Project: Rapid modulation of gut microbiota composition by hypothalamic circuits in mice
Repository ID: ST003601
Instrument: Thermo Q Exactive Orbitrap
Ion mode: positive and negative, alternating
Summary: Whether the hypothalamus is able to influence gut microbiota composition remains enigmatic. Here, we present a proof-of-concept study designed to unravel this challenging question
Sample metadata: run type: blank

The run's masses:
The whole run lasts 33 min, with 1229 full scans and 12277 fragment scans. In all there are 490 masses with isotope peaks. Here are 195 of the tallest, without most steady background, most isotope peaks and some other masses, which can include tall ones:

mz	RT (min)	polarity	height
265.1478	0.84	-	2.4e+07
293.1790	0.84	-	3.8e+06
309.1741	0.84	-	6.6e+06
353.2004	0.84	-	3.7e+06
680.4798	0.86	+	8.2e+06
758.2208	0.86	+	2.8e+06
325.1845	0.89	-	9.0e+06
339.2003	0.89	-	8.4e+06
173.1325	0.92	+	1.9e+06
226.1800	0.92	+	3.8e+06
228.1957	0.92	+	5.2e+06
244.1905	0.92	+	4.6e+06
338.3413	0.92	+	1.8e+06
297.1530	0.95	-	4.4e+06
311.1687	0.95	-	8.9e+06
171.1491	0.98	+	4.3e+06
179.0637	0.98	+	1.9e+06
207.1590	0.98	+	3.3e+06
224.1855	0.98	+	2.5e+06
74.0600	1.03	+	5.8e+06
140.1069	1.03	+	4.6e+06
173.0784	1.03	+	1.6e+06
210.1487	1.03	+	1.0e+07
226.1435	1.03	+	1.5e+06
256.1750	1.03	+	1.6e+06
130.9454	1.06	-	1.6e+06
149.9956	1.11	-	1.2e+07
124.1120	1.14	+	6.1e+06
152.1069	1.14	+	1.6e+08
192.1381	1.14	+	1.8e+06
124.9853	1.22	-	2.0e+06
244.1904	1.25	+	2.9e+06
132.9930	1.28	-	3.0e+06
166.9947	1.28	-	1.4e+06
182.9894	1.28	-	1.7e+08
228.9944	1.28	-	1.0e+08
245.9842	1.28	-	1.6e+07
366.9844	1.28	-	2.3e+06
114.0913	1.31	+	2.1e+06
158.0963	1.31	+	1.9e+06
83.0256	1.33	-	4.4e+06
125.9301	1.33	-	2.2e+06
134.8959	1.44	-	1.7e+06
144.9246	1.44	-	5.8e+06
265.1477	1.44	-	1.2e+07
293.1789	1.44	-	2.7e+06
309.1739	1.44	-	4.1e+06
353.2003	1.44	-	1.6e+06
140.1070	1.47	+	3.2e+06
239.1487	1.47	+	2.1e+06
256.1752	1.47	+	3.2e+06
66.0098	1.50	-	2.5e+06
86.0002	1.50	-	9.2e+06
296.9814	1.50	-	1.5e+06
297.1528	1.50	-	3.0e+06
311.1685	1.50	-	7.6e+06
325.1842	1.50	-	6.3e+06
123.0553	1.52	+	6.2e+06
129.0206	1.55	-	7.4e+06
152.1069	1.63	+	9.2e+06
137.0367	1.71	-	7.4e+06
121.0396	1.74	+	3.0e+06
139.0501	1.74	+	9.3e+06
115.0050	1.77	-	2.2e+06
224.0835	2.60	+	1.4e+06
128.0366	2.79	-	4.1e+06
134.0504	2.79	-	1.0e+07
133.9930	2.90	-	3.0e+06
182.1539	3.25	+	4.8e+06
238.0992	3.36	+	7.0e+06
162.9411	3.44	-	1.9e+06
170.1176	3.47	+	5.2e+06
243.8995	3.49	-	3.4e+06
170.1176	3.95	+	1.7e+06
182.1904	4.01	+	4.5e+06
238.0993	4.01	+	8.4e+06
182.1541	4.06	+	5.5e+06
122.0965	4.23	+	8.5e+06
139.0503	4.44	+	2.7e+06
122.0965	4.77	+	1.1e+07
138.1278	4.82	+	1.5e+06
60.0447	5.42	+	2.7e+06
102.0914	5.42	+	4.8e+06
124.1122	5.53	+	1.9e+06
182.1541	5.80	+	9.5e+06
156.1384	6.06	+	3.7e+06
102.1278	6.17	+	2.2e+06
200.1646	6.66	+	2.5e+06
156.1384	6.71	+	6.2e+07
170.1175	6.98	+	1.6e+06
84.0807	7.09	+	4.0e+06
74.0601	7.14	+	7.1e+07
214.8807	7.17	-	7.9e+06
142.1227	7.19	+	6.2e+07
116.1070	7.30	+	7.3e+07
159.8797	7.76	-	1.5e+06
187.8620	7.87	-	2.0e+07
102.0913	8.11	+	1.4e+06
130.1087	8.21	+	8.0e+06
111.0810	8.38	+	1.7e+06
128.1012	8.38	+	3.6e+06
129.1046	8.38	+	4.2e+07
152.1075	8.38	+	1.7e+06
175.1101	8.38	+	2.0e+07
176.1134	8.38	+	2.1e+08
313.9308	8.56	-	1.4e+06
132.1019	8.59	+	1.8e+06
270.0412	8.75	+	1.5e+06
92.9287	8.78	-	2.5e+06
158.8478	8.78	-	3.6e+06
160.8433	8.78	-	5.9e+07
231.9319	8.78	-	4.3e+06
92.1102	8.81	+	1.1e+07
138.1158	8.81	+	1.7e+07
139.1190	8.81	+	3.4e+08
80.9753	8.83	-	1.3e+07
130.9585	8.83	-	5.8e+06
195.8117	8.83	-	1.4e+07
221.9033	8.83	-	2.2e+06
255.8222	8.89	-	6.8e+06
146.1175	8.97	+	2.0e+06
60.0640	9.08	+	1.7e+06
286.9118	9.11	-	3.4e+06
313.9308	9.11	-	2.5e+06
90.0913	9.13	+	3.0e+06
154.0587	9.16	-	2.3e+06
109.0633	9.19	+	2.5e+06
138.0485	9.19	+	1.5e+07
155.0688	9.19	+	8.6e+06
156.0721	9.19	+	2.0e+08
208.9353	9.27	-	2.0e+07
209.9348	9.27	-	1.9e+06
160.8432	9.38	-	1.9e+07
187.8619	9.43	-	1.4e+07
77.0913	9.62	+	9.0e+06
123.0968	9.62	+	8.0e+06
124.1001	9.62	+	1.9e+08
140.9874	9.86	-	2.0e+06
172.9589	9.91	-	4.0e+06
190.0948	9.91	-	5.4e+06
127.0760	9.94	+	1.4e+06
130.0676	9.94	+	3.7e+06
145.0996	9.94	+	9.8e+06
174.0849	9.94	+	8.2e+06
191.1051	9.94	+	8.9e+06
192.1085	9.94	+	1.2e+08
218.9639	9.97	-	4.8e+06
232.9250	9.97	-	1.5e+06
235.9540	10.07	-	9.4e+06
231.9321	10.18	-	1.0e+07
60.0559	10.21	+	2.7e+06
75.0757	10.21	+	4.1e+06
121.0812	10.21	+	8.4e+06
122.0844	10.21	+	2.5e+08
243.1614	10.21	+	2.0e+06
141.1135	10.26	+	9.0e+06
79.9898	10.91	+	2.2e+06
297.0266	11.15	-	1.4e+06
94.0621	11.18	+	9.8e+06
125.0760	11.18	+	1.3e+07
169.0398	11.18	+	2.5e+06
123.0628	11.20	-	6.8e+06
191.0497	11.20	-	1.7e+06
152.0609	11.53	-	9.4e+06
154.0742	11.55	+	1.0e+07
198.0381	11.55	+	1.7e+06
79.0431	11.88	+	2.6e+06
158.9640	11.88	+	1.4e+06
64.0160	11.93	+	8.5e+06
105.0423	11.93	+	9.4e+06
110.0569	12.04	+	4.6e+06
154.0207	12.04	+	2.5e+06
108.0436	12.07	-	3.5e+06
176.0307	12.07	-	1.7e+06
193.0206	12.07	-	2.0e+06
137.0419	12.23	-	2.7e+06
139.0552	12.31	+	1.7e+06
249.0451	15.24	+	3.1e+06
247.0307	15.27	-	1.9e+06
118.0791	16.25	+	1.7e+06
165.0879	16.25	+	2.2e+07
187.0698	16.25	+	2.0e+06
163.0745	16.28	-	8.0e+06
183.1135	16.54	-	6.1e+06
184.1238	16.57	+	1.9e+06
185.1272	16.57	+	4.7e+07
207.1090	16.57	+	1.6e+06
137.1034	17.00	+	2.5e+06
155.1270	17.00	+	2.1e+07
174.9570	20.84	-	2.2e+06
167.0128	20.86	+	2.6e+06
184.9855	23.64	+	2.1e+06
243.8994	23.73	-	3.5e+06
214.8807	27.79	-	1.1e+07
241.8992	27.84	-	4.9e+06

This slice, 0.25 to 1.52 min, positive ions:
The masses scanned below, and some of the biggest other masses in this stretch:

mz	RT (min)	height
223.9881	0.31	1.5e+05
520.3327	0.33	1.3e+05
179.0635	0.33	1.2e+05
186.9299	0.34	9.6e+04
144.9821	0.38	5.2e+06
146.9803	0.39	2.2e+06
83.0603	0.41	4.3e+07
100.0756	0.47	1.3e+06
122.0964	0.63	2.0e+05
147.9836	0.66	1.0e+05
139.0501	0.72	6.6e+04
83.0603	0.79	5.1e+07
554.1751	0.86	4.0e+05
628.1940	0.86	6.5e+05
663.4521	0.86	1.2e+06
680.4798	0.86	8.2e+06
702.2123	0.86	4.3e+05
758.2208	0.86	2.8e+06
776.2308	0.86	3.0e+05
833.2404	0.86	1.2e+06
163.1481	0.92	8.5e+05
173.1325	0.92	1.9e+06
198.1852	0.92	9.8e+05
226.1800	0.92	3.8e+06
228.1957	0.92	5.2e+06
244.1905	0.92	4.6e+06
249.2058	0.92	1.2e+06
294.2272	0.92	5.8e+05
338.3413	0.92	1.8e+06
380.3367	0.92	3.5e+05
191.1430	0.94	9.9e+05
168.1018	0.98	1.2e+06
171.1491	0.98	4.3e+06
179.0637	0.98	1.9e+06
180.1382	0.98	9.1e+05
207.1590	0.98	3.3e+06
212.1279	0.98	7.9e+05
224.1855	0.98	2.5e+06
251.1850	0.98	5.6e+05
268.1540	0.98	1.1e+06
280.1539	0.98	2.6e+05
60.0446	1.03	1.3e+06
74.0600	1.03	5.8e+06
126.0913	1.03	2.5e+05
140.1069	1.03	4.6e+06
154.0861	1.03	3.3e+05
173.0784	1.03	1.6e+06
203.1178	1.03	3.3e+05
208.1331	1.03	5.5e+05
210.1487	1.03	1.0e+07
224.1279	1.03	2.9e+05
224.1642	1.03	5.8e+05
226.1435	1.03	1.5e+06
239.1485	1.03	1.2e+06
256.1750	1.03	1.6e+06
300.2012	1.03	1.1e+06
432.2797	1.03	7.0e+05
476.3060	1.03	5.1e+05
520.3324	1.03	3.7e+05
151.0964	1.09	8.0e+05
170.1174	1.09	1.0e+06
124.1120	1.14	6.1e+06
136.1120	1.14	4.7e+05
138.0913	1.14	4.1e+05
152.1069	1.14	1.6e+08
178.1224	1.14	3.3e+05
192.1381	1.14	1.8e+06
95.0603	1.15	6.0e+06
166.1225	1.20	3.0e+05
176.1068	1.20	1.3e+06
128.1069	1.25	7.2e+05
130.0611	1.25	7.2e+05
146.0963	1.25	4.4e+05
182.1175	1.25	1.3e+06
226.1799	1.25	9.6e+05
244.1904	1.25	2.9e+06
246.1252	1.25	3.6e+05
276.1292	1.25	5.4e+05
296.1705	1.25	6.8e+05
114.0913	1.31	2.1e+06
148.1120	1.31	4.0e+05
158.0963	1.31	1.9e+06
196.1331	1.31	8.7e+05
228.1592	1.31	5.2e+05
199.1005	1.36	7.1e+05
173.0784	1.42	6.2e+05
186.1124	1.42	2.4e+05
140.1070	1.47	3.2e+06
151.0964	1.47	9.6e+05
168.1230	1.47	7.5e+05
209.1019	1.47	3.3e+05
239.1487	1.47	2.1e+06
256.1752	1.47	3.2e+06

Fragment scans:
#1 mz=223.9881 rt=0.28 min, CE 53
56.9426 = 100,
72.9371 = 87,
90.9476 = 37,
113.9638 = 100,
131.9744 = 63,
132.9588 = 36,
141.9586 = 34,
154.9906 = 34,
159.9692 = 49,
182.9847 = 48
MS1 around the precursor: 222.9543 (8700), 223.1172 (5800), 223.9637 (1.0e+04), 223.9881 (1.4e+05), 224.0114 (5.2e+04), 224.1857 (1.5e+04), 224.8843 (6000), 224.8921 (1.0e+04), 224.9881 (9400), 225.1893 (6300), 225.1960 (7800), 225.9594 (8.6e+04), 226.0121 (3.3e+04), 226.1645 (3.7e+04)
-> Likely inorganic or metal-containing ion.

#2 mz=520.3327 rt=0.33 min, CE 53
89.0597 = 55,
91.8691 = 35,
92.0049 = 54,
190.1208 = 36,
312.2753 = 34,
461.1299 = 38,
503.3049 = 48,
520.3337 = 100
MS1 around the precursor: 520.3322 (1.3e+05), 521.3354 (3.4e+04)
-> [M+NH4]+ of C22H46O12, probably undecaethylene glycol, OCCOCCOCCOCCOCCOCCOCCOCCOCCOCCOCCO.

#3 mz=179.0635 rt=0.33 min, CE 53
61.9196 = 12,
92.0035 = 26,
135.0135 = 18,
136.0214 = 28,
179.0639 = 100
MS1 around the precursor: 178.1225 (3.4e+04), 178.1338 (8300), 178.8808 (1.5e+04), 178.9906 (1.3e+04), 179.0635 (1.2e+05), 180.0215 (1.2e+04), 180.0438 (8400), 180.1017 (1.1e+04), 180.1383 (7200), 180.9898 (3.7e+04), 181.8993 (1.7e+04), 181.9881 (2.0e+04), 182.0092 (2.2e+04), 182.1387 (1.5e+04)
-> Tentative composition C9H11N2S+.
Assigned peaks: 179.0639 C9H11N2S+ precursor; 136.0214 C7H6NS+ loss of C2H5N; 135.0135 C7H5NS+•

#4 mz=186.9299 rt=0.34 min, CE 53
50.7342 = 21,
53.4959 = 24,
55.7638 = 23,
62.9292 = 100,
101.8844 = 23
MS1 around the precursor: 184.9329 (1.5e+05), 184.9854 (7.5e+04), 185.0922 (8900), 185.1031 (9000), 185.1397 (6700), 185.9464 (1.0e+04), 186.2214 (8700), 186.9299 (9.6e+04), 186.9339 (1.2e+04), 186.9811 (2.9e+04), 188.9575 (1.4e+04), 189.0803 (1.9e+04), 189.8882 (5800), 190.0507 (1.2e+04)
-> Likely inorganic or metal-containing ion. This scan alone may not settle the call.

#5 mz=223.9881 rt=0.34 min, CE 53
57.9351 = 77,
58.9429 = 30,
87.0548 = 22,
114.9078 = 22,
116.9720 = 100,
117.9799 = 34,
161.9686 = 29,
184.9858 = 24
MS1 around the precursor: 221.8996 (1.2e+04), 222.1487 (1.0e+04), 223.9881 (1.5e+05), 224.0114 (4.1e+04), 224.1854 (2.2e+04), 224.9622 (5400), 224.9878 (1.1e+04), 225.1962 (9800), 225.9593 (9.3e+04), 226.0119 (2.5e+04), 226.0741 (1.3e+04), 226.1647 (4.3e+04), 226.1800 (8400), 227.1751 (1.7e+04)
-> Likely inorganic or metal-containing ion.

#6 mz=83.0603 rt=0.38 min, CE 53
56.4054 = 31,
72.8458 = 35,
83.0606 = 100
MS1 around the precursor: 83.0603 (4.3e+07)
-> Ion formula C4H7N2+; adduct and structure open. This scan alone may not settle the call.

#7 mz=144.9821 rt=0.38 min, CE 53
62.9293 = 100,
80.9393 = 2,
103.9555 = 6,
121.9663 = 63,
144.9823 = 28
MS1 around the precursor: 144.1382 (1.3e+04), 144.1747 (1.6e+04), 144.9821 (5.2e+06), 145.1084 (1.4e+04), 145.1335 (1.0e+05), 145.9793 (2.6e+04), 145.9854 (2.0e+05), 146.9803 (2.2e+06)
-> Likely inorganic or metal-containing ion.

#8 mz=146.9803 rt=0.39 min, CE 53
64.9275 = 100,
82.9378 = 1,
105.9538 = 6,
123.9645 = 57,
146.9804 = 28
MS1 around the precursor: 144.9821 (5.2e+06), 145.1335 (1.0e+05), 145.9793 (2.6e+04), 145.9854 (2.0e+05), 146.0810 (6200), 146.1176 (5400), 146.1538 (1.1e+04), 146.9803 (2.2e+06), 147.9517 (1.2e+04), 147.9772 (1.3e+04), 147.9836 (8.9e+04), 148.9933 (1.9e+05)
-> Likely inorganic or metal-containing ion.

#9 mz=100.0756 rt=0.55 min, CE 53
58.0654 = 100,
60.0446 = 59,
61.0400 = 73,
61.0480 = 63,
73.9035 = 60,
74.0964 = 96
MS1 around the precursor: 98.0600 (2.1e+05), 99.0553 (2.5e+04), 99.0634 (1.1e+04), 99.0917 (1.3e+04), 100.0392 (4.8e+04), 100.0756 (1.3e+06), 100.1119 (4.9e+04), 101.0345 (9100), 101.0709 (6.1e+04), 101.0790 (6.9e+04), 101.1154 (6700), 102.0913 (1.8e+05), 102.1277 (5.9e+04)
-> Ion formula C5H10NO+; adduct and structure open. Some main peaks are unassigned, so the spectrum may be mixed.

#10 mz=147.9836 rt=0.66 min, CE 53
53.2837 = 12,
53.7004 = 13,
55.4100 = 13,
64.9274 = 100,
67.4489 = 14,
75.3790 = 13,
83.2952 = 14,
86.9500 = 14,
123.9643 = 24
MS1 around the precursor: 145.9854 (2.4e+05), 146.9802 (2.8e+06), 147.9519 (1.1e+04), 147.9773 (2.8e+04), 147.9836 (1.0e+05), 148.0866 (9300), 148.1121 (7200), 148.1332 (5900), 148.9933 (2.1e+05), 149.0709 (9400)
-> Likely inorganic or metal-containing ion. This scan alone may not settle the call.

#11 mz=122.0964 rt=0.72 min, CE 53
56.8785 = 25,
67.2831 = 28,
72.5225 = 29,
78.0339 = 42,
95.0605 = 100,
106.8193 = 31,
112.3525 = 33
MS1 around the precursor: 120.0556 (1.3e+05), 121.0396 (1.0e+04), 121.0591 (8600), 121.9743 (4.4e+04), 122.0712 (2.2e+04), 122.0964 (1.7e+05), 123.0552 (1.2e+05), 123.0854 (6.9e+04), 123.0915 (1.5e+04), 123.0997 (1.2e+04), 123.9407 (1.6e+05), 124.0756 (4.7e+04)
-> Tentative composition C8H12N+. This scan alone may not settle the call. Some main peaks are unassigned, so the spectrum may be mixed.

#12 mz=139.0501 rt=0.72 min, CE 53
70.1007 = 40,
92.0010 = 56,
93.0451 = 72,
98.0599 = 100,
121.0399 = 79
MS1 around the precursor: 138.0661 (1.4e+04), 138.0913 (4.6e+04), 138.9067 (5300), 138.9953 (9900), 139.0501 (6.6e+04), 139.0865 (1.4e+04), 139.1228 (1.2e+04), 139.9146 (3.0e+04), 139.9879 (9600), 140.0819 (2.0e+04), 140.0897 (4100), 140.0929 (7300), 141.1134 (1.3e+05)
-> Ion C6H7N2O2+, likely [M+H]+ of C6H6N2O2; structure open.
Structure candidates for C6H6N2O2 [M+H]+, most likely first: Urocanic acid, O=C(O)C=Cc1cnc[nH]1 (32%); 2-aminonicotinic acid, Nc1ncccc1C(=O)O (4%); 4-aminonicotinic acid, Nc1ccncc1C(=O)O (3%); something else (61%)
Assigned peaks: 121.0399 C6H5N2O+ loss of H2O; 93.0451 C5H5N2+ loss of CH2O2; 92.0010 C4N2O+•

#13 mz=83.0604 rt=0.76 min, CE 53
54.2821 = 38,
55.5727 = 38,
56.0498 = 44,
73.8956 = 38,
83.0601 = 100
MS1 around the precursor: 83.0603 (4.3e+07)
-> Ion formula C4H7N2+; adduct and structure open. This scan alone may not settle the call.

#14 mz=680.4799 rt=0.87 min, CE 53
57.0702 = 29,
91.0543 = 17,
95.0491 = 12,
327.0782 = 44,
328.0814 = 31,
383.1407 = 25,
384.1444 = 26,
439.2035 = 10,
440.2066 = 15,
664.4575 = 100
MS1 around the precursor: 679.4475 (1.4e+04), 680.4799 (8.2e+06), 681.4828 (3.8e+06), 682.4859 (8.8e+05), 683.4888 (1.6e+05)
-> Tentative composition C42H67NO4P+.

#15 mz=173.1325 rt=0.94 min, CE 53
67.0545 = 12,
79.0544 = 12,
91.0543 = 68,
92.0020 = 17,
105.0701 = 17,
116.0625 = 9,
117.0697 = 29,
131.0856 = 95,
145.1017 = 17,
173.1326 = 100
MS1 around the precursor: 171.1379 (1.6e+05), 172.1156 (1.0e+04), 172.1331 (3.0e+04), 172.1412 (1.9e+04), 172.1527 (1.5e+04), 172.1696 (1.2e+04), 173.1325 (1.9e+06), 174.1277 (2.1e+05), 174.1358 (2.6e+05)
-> Ion formula C13H17+; adduct and structure open.
Assigned peaks: 173.1326 C13H17+ precursor; 145.1017 C11H13+ loss of C2H4; 131.0856 C10H11+ loss of C3H6; 117.0697 C9H9+ loss of C4H8; 105.0701 C8H9+ loss of C5H8; 91.0543 C7H7+ loss of C6H10; 79.0544 C6H7+ loss of C7H10; 67.0545 C5H7+

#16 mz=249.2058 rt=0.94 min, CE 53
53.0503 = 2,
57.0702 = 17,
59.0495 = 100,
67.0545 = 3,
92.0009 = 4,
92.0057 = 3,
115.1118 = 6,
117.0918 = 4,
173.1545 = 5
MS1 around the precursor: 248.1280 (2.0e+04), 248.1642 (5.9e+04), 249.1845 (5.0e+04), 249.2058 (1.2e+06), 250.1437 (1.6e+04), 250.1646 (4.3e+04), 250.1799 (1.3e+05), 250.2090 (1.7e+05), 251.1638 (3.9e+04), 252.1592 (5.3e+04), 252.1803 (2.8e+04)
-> Ion C13H29O4+, likely [M+H]+ of C13H28O4; structure open. Class: Organooxygen compounds.
Structure candidates for C13H28O4 [M+H]+, most likely first: Tri(propylene glycol) butyl ether, CCCCOCC(C)OCC(C)OCC(C)O (11%); 2-[2-(2-butoxypropoxy)propoxy]propan-1-ol, CCCCOC(C)COC(C)COC(C)CO (4%); 3-[3-(3-butoxypropoxy)propoxy]propan-1-ol, CCCCOCCCOCCCOCCCO (3%); something else (82%)
Assigned peaks: 173.1545 C10H21O2+ loss of C3H8O2; 117.0918 C6H13O2+; 115.1118 C7H15O+; 59.0495 C3H7O+; 57.0702 C4H9+

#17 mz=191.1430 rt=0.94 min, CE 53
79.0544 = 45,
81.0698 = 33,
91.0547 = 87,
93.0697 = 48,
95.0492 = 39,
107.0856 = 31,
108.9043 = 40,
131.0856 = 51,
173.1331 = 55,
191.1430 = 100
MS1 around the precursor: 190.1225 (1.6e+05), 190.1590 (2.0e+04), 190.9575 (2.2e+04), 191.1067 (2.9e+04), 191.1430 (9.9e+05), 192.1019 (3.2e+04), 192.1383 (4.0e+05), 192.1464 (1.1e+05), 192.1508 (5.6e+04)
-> Ion formula C13H19O+; adduct and structure open.
Assigned peaks: 191.1430 C13H19O+ precursor; 173.1331 C13H17+ loss of H2O; 131.0856 C10H11+ loss of C3H8O; 107.0856 C8H11+ loss of C5H8O; 95.0492 C6H7O+ loss of C7H12; 93.0697 C7H9+ loss of C6H10O; 91.0547 C7H7+; 81.0698 C6H9+; 79.0544 C6H7+

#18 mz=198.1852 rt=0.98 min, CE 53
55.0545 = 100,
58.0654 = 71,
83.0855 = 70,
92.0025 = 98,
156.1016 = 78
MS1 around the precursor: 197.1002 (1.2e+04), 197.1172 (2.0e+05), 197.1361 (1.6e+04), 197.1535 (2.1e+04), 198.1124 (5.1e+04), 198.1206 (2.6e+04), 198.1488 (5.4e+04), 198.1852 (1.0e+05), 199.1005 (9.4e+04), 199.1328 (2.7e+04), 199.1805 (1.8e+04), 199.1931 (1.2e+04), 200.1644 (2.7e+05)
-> Ion C12H24NO+, likely [M+H]+ of C12H23NO; structure open. The spectrum may be mixed.
Assigned peaks: 83.0855 C6H11+; 58.0654 C3H8N+; 55.0545 C4H7+

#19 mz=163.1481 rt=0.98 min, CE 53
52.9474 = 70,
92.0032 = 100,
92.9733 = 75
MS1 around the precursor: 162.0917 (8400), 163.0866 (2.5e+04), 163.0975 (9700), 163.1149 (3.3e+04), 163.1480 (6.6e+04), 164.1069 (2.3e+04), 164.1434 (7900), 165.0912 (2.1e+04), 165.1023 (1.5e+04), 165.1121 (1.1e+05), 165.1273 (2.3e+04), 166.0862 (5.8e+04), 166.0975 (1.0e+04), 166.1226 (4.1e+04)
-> Ion formula C12H19+; adduct and structure open. Possibly formed in the source. Some main peaks are unassigned, so the spectrum may be mixed. The spectrum may be mixed.

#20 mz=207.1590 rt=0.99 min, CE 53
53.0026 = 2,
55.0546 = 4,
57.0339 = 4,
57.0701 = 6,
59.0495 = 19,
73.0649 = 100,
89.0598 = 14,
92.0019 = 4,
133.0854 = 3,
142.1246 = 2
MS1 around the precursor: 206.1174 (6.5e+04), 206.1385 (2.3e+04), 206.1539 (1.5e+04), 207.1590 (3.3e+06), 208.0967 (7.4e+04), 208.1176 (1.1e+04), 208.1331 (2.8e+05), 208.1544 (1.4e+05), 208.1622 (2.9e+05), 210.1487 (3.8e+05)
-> Ion formula C10H23O4+; adduct and structure open.
Assigned peaks: 89.0598 C4H9O2+; 73.0649 C4H9O+; 59.0495 C3H7O+; 57.0701 C4H9+; 57.0339 C3H5O+; 55.0546 C4H7+

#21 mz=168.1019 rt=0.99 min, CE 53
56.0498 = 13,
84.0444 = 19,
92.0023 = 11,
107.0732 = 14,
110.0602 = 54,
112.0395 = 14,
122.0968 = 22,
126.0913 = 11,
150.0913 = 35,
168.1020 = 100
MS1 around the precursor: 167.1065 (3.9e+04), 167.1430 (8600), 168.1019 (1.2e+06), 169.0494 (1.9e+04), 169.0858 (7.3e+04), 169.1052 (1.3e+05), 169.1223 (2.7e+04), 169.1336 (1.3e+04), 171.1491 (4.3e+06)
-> Ion formula C9H14NO2+; adduct and structure open.
Assigned peaks: 168.1020 C9H14NO2+ precursor; 150.0913 C9H12NO+ loss of H2O; 126.0913 C7H12NO+ loss of C2H2O; 122.0968 C8H12N+ loss of CH2O2; 112.0395 C5H6NO2+ loss of C4H8; 110.0602 C6H8NO+ loss of C3H6O; 107.0732 C7H9N+•; 84.0444 C4H6NO+ loss of C5H8O; 56.0498 C3H6N+

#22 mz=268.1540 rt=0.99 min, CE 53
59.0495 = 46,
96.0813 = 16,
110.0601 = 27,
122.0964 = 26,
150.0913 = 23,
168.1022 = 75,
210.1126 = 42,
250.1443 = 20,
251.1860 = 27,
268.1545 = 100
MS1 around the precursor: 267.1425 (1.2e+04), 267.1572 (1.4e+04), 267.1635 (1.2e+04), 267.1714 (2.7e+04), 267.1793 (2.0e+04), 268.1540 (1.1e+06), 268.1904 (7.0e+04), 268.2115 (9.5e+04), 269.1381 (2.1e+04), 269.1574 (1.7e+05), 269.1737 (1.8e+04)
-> Ion formula C14H22NO4+; adduct and structure open.
Assigned peaks: 268.1545 C14H22NO4+ precursor; 250.1443 C14H20NO3+ loss of H2O; 210.1126 C11H16NO3+ loss of C3H6O; 168.1022 C9H14NO2+; 150.0913 C9H12NO+; 122.0964 C8H12N+; 110.0601 C6H8NO+; 96.0813 C6H10N+; 59.0495 C3H7O+

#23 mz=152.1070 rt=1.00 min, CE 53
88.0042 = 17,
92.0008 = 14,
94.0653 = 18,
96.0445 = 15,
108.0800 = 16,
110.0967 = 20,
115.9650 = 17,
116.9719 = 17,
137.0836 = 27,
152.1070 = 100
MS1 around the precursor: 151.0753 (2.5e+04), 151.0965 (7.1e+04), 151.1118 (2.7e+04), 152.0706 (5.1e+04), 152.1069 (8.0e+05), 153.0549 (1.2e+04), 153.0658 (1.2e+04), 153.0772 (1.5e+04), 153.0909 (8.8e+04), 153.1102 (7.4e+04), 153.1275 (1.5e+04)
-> Tentative composition C9H14NO+.

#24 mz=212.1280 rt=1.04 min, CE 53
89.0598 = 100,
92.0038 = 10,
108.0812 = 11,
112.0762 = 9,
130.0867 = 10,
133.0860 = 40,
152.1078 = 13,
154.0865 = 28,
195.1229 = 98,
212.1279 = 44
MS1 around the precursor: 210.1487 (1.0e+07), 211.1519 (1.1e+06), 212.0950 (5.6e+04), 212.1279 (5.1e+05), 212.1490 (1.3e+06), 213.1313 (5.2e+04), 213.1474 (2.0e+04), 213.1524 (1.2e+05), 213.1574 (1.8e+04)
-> Ion formula C11H18NO3+; adduct and structure open.
Assigned peaks: 212.1279 C11H18NO3+ precursor; 154.0865 C8H12NO2+ loss of C3H6O; 152.1078 C9H14NO+ loss of C2H4O2; 130.0867 C6H12NO2+ loss of C5H6O; 112.0762 C6H10NO+; 108.0812 C7H10N+

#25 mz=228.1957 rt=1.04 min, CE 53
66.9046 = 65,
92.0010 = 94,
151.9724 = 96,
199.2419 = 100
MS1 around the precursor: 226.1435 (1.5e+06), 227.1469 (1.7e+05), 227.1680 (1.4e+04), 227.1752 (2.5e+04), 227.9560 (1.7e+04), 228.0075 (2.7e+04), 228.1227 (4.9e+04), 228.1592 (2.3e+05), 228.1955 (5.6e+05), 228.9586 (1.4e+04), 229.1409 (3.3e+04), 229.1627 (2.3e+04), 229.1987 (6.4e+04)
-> Tentative composition C13H26NO2+. Some main peaks are unassigned, so the spectrum may be mixed.

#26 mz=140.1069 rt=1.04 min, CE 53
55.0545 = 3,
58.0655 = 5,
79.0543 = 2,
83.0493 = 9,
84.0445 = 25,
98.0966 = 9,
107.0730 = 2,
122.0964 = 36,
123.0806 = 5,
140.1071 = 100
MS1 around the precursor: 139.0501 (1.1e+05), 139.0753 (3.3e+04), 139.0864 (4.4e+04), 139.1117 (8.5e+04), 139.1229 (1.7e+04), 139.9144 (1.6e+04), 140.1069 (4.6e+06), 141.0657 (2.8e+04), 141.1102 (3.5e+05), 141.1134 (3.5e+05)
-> Ion formula C8H14NO+; adduct and structure open.
Assigned peaks: 140.1071 C8H14NO+ precursor; 123.0806 C8H11O+ loss of NH3; 122.0964 C8H12N+ loss of H2O; 98.0966 C6H12N+ loss of C2H2O; 84.0445 C4H6NO+ loss of C4H8; 83.0493 C5H7O+ loss of C3H7N; 79.0543 C6H7+ loss of C2H7NO; 58.0655 C3H8N+ loss of C5H6O; 55.0545 C4H7+ loss of C4H7NO

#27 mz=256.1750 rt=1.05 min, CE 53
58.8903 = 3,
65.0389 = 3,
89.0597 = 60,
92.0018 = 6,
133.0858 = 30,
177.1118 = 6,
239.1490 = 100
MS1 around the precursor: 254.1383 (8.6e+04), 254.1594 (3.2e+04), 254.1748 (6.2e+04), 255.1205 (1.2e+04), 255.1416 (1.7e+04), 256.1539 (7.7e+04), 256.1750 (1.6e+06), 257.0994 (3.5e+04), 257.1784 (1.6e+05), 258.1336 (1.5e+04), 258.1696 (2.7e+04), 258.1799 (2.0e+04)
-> [M+NH4]+ of C10H22O6: pentaethylene glycol, OCCOCCOCCOCCOCCO. Class: Organooxygen compounds.
Structure candidates for C10H22O6 [M+NH4]+, most likely first: pentaethylene glycol, OCCOCCOCCOCCOCCO (90%); something else (10%)
Assigned peaks: 239.1490 C10H23O6+ loss of NH3; 177.1118 C8H17O4+; 133.0858 C6H13O3+; 89.0597 C4H9O2+

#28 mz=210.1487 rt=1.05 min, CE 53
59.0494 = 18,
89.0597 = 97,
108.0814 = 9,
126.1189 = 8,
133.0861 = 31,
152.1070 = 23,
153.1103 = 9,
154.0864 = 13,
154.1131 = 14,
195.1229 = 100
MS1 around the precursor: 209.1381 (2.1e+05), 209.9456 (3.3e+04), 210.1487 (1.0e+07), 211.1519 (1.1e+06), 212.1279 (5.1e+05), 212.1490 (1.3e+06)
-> Tentative composition C12H20NO2+.
Assigned peaks: 154.0864 C8H12NO2+ loss of C4H8; 152.1070 C9H14NO+ loss of C3H6O; 108.0814 C7H10N+; 59.0494 C3H7O+

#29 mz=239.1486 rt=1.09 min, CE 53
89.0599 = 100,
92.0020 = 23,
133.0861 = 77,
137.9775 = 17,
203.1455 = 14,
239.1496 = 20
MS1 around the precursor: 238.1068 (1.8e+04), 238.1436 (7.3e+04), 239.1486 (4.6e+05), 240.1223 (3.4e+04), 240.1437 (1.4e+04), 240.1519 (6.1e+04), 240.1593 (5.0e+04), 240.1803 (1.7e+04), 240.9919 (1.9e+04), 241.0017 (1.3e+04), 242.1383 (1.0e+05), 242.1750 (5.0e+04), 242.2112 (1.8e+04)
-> Comes out with scan 27, and the two masses fit one molecule, C10H22O6, as [M+NH4]+ there and [M+H]+ here. [M+H]+ of C10H22O6; probably pentaethylene glycol, OCCOCCOCCOCCOCCO or a near isomer.
Structure candidates for C10H22O6 [M+H]+, most likely first: pentaethylene glycol, OCCOCCOCCOCCOCCO (38%); something else (62%)
Assigned peaks: 239.1496 C10H23O6+ precursor; 133.0861 C6H13O3+; 89.0599 C4H9O2+

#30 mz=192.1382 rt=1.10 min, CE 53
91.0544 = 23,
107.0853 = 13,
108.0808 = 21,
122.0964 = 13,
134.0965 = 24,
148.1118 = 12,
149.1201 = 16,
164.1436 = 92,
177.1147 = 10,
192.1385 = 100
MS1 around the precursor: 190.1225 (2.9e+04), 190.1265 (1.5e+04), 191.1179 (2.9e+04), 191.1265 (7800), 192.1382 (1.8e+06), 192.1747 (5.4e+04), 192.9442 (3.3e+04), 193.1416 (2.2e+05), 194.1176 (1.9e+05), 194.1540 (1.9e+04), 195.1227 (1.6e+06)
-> Ion C12H18NO+, likely [M+H]+ of C12H17NO; structure open.
Assigned peaks: 192.1385 C12H18NO+ precursor; 164.1436 C11H18N+ loss of CO; 149.1201 C10H15N+•; 148.1118 C10H14N+ loss of C2H4O; 134.0965 C9H12N+ loss of C3H6O; 122.0964 C8H12N+ loss of C4H6O; 108.0808 C7H10N+ loss of C5H8O; 107.0853 C8H11+ loss of C4H7NO; 91.0544 C7H7+

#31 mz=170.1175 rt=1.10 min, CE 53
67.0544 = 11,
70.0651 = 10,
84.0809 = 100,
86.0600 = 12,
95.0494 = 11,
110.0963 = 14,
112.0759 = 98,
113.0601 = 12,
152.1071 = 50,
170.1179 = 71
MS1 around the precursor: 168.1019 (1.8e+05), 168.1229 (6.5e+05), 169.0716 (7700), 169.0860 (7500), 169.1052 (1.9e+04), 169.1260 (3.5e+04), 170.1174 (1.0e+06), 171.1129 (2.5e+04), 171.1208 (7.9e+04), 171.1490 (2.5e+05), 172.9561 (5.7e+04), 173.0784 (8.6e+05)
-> Ion formula C9H16NO2+; adduct and structure open.
Assigned peaks: 170.1179 C9H16NO2+ precursor; 152.1071 C9H14NO+ loss of H2O; 113.0601 C6H9O2+ loss of C3H7N; 112.0759 C6H10NO+ loss of C3H6O; 110.0963 C7H12N+ loss of C2H4O2; 95.0494 C6H7O+ loss of C3H9NO; 86.0600 C4H8NO+ loss of C5H8O; 84.0809 C5H10N+ loss of C4H6O2; 70.0651 C4H8N+; 67.0544 C5H7+

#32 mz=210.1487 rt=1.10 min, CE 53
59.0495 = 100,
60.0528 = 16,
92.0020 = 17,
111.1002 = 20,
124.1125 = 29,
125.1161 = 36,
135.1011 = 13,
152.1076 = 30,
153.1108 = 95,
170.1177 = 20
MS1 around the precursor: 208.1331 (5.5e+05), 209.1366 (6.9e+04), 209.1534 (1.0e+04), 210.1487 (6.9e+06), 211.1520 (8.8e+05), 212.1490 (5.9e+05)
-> Ion formula C12H20NO2+; adduct and structure open. Some main peaks are unassigned, so the spectrum may be mixed.

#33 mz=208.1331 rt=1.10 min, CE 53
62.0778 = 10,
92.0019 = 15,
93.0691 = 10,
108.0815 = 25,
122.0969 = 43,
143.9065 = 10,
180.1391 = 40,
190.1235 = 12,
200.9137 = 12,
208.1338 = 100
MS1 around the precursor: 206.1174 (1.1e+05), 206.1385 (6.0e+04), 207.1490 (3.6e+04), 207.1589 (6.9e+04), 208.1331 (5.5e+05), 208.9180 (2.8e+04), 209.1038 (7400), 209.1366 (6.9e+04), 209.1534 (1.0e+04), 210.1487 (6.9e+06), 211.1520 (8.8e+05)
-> Tentative composition C12H18NO2+.
Assigned peaks: 208.1338 C12H18NO2+ precursor; 190.1235 C12H16NO+ loss of H2O; 180.1391 C11H18NO+ loss of CO; 122.0969 C8H12N+ loss of C4H6O2; 108.0815 C7H10N+; 93.0691 C7H9+

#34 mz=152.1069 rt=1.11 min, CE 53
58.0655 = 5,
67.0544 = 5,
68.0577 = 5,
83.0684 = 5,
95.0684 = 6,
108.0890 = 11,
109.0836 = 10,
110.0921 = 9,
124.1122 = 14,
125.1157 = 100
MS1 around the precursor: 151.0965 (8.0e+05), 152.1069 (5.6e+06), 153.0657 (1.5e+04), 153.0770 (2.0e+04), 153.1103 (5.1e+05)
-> Ion formula C9H14NO+; adduct and structure open. This scan alone may not settle the call. Some main peaks are unassigned, so the spectrum may be mixed.

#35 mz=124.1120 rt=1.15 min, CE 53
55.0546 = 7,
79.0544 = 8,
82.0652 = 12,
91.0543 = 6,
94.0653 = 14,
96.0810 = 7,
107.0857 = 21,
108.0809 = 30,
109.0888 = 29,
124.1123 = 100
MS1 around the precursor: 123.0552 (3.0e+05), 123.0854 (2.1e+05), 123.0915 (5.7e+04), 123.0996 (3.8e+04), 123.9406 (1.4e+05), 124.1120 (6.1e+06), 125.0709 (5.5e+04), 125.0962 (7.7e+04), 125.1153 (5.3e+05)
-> Comes out with scan 34, whose fragments include this mass, so it may be a piece formed before the scan. Without that clue: Ion formula C8H14N+; adduct and structure open.
Assigned peaks: 124.1123 C8H14N+ precursor; 108.0809 C7H10N+ loss of CH4; 107.0857 C8H11+ loss of NH3; 96.0810 C6H10N+ loss of C2H4; 94.0653 C6H8N+ loss of C2H6; 82.0652 C5H8N+ loss of C3H6; 79.0544 C6H7+ loss of C2H7N; 55.0546 C4H7+ loss of C4H7N

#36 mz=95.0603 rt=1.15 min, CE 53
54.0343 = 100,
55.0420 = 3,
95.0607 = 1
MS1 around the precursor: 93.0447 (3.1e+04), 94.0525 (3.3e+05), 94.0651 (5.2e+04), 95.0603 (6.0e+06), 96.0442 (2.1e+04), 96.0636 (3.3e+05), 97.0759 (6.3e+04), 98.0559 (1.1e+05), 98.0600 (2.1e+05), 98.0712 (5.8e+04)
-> Ion formula C5H7N2+; adduct and structure open.
Assigned peaks: 95.0607 C5H7N2+ precursor; 54.0343 C3H4N+ loss of C2H3N

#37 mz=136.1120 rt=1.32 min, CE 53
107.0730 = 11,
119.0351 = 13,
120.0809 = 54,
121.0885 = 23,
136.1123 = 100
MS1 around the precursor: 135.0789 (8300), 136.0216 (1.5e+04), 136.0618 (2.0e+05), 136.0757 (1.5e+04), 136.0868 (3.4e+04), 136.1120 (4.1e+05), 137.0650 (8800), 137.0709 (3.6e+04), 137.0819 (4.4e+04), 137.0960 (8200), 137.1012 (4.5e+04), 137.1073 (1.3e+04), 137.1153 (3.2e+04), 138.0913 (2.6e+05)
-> Ion formula C9H14N+; adduct and structure open.
Assigned peaks: 136.1123 C9H14N+ precursor; 121.0885 C8H11N+•; 120.0809 C8H10N+ loss of CH4; 107.0730 C7H9N+•

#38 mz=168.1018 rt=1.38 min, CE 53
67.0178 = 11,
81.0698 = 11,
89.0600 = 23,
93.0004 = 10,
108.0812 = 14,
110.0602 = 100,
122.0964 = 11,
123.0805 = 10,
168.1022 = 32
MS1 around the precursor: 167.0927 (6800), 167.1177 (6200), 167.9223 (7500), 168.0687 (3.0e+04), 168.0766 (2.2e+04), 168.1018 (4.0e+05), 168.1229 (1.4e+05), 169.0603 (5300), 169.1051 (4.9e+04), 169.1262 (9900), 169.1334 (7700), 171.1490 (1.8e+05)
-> This mass peaks at the same time as that of scan 22, which has this ion among its fragments, so it may be a piece broken off in the ion source. From this scan alone: Ion formula C9H14NO2+; adduct and structure open.
Assigned peaks: 168.1022 C9H14NO2+ precursor; 123.0805 C8H11O+ loss of CH3NO; 122.0964 C8H12N+ loss of CH2O2; 110.0602 C6H8NO+ loss of C3H6O; 108.0812 C7H10N+ loss of C2H4O2; 81.0698 C6H9+ loss of C3H5NO2; 67.0178 C4H3O+

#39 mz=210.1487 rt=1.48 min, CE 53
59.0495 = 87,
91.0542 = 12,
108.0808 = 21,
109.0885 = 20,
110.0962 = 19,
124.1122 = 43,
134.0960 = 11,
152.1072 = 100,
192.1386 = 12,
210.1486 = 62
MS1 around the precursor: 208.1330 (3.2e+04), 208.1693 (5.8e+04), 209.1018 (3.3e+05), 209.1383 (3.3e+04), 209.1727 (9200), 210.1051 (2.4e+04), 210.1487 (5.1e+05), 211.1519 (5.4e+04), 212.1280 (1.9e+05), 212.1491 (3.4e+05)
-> Ion formula C12H20NO2+; adduct and structure open.
Assigned peaks: 210.1486 C12H20NO2+ precursor; 192.1386 C12H18NO+ loss of H2O; 152.1072 C9H14NO+ loss of C3H6O; 134.0960 C9H12N+ loss of C3H8O2; 124.1122 C8H14N+ loss of C4H6O2; 110.0962 C7H12N+; 108.0808 C7H10N+; 91.0542 C7H7+; 59.0495 C3H7O+

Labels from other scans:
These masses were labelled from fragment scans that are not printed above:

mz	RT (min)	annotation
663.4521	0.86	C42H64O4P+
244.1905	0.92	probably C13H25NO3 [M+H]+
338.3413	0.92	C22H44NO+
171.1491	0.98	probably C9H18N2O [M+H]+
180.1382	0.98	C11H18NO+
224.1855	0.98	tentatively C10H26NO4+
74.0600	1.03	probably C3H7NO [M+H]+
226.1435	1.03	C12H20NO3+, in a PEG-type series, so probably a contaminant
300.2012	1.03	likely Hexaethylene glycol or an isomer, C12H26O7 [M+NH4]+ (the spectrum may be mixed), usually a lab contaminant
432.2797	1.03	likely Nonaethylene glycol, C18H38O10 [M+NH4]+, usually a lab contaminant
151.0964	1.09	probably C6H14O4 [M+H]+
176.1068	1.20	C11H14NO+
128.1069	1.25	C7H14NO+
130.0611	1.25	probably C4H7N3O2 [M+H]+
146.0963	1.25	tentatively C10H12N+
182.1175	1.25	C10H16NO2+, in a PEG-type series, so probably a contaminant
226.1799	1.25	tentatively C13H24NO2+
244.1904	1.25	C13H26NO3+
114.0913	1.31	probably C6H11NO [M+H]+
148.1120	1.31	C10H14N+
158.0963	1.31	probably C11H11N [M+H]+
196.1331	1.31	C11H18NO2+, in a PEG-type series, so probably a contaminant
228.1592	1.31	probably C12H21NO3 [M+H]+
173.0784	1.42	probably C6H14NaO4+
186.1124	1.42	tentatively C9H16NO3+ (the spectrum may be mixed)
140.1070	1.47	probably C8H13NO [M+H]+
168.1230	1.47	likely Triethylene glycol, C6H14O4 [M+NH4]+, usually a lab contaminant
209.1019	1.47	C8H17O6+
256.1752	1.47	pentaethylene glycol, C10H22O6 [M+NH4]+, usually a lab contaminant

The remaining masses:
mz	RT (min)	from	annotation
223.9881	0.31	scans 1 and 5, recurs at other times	probably an inorganic or metal-containing ion (perhaps background, or a peak's tail)
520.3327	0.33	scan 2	likely undecaethylene glycol, C22H46O12 [M+NH4]+, usually a lab contaminant
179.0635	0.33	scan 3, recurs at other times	tentatively C9H11N2S+ (perhaps background, or a peak's tail)
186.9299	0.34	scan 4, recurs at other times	probably an inorganic or metal-containing ion (perhaps background, or a peak's tail)
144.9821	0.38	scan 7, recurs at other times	probably an inorganic or metal-containing ion (perhaps background, or a peak's tail)
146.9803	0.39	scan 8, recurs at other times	probably an inorganic or metal-containing ion (perhaps background, or a peak's tail)
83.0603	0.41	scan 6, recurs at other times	probably C4H7N2+ (perhaps background, or a peak's tail)
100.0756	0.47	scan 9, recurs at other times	probably C5H10NO+ (the spectrum may be mixed) (perhaps background, or a peak's tail)
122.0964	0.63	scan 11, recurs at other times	tentatively C8H12N+ (the spectrum may be mixed) (perhaps background, or a peak's tail)
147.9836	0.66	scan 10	probably an inorganic or metal-containing ion
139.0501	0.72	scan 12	probably C6H6N2O2 [M+H]+
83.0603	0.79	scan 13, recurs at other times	probably C4H7N2+ (perhaps background, or a peak's tail)
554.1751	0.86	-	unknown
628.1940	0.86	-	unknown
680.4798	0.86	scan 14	tentatively C42H67NO4P+
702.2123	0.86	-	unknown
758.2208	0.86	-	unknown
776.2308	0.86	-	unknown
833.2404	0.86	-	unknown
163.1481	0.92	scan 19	probably C12H19+ (the spectrum may be mixed)
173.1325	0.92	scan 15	C13H17+
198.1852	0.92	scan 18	probably C12H23NO [M+H]+ (the spectrum may be mixed)
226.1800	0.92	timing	probably [M+H-H2O]+ of the molecule that gives 244.1905 (C13H25NO3)
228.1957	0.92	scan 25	tentatively C13H26NO2+ (the spectrum may be mixed)
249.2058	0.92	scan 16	probably C13H28O4 [M+H]+
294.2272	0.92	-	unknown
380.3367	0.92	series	probably a PEG-type polymer or detergent, one of a series 44.026 Da apart in neutral mass
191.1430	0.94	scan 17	C13H19O+
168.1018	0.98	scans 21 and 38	C9H14NO2+
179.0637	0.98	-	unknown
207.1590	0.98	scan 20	C10H23O4+
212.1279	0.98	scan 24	C11H18NO3+
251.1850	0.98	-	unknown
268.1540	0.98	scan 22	C14H22NO4+
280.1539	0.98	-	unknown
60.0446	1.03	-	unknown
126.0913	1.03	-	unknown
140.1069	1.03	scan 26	C8H14NO+
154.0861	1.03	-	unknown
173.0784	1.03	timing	probably [M+Na]+ of the molecule that gives 151.0964 (C6H14O4)
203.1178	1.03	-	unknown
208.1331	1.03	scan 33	tentatively C12H18NO2+
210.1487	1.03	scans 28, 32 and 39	tentatively C12H20NO2+
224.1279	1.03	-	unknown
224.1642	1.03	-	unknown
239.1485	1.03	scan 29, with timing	probably [M+H]+ of the molecule that gives 256.1750 (pentaethylene glycol), usually a lab contaminant
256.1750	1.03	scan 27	pentaethylene glycol, C10H22O6 [M+NH4]+, usually a lab contaminant
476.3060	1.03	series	probably a PEG-type polymer or detergent, one of a series 44.026 Da apart in neutral mass
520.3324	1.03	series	probably a PEG-type polymer or detergent, one of a series 44.026 Da apart in neutral mass
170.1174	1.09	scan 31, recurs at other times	C9H16NO2+ (perhaps background, or a peak's tail)
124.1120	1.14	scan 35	C8H14N+
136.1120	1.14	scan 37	C9H14N+
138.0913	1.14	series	probably a PEG-type polymer or detergent, one of a series 44.026 Da apart in neutral mass
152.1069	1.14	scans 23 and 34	tentatively C9H14NO+, in a PEG-type series, so probably a contaminant
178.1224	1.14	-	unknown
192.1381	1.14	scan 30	probably C12H17NO [M+H]+
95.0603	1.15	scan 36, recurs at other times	C5H7N2+ (perhaps background, or a peak's tail)
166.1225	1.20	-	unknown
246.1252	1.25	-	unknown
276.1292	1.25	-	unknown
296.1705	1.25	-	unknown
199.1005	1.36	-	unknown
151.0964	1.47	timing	probably [M+H]+ of the molecule that gives 168.1230 (likely Triethylene glycol), usually a lab contaminant
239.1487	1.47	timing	probably [M+H]+ of the molecule that gives 256.1752 (pentaethylene glycol), usually a lab contaminant

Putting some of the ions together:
- At 0.92 min, 2 masses probably come from one molecule, C13H25NO3: 244.1905 [M+H]+ and 226.1800 [M+H-H2O]+.
- At 1.03 min, 2 masses probably come from one molecule, pentaethylene glycol (C10H22O6), usually a lab contaminant: 256.1750 [M+NH4]+ and 239.1485 [M+H]+.
- At 1.09 min, 2 masses probably come from one molecule, C6H14O4: 151.0964 [M+H]+ and 173.0784 [M+Na]+.
- At 1.47 min, 2 masses probably come from one molecule, pentaethylene glycol (C10H22O6), usually a lab contaminant: 256.1752 [M+NH4]+ and 239.1487 [M+H]+.
- At 1.47 min, 2 masses probably come from one molecule, likely Triethylene glycol (C6H14O4), usually a lab contaminant: 168.1230 [M+NH4]+ and 151.0964 [M+H]+.